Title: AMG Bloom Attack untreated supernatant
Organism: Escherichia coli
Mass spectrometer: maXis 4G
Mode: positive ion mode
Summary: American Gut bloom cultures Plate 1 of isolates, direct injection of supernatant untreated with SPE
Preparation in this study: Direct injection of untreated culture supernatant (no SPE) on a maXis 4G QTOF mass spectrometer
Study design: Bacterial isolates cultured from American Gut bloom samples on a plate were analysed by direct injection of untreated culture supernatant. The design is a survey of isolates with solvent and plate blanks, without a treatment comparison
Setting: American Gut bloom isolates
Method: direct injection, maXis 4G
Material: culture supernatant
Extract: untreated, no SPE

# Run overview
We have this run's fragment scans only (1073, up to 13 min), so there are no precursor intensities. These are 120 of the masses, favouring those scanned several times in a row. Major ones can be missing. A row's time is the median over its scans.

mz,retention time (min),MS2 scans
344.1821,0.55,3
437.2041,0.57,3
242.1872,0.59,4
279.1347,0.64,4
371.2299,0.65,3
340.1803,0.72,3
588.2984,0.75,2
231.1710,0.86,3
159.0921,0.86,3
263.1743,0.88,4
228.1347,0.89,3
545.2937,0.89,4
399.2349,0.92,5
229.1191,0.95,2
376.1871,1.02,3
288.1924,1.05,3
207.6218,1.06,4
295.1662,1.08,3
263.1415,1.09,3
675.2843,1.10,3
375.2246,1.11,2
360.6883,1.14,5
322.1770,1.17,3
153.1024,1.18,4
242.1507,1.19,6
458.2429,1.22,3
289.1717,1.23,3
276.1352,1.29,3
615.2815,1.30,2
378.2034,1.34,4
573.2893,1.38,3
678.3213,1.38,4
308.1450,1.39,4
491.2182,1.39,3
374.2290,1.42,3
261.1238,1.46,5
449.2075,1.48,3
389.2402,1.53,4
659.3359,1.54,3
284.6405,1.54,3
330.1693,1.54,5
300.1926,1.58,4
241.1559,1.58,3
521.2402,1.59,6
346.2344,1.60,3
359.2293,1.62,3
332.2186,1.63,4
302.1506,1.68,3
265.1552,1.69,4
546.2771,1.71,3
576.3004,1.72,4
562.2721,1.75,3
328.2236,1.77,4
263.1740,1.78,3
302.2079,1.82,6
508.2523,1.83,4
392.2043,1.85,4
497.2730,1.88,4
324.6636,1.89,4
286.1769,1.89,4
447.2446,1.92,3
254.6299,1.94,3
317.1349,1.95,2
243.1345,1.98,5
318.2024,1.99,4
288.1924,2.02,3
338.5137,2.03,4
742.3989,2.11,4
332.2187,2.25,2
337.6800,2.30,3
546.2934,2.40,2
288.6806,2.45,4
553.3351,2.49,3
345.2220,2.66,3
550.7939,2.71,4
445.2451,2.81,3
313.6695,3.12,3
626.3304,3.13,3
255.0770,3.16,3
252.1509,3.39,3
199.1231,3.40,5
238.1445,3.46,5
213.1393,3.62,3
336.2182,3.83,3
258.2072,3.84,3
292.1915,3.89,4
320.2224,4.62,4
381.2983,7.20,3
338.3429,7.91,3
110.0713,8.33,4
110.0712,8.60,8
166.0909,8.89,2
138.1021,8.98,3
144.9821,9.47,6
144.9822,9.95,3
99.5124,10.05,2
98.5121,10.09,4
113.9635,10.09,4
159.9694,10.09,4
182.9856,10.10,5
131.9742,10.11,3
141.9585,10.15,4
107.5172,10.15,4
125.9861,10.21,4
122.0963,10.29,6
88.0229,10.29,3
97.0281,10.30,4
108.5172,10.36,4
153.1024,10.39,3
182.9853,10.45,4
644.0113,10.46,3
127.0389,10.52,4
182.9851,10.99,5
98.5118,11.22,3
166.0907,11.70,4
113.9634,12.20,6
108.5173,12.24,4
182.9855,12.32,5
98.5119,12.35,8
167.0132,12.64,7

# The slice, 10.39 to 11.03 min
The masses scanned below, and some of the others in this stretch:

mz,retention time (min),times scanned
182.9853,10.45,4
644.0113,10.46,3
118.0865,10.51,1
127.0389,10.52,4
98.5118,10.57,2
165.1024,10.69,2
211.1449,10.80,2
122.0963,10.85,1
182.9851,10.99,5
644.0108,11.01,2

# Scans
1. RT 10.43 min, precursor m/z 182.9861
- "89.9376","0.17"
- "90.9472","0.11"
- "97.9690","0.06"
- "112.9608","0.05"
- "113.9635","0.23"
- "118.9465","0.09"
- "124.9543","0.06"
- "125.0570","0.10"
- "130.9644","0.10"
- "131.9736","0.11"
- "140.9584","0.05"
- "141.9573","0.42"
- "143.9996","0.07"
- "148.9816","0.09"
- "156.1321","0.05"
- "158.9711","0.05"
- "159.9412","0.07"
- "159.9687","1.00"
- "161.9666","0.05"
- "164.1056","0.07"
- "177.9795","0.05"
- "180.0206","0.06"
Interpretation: Reads as inorganic or metal-containing ion. Estimated probability 0.65.

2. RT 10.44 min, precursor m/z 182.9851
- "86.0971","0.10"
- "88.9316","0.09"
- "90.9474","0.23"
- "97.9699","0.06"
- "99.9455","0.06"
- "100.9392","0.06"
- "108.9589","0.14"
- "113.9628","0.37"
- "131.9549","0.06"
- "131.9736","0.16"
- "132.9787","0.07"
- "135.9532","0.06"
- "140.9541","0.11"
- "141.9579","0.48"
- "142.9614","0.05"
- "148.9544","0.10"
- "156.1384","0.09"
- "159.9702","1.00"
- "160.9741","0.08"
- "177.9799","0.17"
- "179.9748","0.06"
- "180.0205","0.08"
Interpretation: Reads as inorganic or metal-containing ion. Estimated probability 0.80.

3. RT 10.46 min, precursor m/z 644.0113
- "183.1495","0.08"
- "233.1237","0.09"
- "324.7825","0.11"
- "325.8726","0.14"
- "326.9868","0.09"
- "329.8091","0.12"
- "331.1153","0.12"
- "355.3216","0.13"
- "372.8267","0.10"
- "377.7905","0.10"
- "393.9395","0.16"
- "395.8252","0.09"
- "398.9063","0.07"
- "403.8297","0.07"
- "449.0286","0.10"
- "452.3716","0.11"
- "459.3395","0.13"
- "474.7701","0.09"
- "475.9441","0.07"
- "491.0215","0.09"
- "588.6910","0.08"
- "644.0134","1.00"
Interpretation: Reads as inorganic or metal-containing ion. Estimated probability 0.65.

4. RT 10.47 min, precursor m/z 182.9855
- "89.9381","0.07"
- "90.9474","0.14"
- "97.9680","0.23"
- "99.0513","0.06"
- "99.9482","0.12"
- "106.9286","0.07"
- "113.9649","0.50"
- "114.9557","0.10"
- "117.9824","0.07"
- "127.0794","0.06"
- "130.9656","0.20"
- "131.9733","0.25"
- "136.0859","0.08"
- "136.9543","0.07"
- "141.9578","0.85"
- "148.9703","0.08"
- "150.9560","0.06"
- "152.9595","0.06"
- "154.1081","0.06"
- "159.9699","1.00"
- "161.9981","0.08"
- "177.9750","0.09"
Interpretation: Reads as inorganic or metal-containing ion. Estimated probability 0.65.

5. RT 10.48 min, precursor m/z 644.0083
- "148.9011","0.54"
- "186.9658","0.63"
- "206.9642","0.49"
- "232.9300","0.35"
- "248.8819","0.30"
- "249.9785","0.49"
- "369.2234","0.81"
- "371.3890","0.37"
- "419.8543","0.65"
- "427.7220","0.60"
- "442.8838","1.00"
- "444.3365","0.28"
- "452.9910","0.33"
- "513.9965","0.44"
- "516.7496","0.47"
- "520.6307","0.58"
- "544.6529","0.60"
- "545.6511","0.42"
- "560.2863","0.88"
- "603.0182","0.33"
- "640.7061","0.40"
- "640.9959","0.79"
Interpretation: Reads as inorganic or metal-containing ion. Estimated probability 0.65.

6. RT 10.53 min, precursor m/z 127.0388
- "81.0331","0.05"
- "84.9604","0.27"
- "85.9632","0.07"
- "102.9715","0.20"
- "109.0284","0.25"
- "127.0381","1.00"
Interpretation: Tentative composition C6H7O3+. This scan alone may not settle the call.

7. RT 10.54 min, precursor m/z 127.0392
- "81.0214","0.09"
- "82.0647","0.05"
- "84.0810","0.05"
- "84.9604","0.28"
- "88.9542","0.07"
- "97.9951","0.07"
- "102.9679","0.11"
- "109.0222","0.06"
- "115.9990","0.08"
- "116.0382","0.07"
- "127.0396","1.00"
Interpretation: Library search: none. No confident formula.

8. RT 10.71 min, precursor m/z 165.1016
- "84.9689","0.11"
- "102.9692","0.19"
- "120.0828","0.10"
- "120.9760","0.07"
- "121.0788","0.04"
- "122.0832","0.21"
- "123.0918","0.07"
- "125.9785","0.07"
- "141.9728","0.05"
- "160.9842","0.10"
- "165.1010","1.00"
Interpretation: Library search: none. No confident formula. Mass differences fit C2H2O to 123.0918. Fragments with one fitting formula: 123.0918 C7H11N2+.

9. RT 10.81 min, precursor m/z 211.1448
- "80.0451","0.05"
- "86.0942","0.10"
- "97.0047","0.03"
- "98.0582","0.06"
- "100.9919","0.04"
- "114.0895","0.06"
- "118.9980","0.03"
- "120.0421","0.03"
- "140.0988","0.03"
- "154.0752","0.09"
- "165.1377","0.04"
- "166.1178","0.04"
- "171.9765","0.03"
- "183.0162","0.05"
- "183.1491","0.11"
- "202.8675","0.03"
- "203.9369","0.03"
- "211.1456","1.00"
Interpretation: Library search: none. No confident formula. Mass differences fit CO to 183.1491, CH2O2 to 165.1377.

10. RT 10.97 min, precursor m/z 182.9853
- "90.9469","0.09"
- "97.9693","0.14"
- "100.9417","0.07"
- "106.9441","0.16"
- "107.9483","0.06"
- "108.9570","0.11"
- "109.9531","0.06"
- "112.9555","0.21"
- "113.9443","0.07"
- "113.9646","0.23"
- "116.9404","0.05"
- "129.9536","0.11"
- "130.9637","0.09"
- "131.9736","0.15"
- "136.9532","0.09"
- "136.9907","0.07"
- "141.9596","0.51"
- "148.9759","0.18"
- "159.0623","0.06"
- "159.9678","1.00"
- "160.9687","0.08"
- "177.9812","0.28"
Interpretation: Reads as inorganic or metal-containing ion. Estimated probability 0.65.

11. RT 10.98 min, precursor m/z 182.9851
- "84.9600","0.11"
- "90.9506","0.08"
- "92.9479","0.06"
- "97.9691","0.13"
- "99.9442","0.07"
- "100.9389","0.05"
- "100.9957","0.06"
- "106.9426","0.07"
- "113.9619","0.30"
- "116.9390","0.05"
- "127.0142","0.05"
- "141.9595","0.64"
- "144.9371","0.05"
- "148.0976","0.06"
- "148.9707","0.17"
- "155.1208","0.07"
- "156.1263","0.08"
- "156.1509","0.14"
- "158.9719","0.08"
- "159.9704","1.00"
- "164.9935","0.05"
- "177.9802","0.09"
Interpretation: Reads as inorganic or metal-containing ion. Estimated probability 0.65.

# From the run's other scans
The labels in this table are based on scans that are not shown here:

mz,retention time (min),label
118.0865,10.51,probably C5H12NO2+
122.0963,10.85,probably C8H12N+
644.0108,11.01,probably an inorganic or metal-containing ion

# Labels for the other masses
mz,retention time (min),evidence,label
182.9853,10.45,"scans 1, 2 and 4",probably an inorganic or metal-containing ion
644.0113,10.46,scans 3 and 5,probably an inorganic or metal-containing ion
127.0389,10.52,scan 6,tentatively C6H7O3+
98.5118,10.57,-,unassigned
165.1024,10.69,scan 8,unassigned
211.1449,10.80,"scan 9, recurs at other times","unassigned (perhaps background, or a peak's tail)"
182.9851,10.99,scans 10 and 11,probably an inorganic or metal-containing ion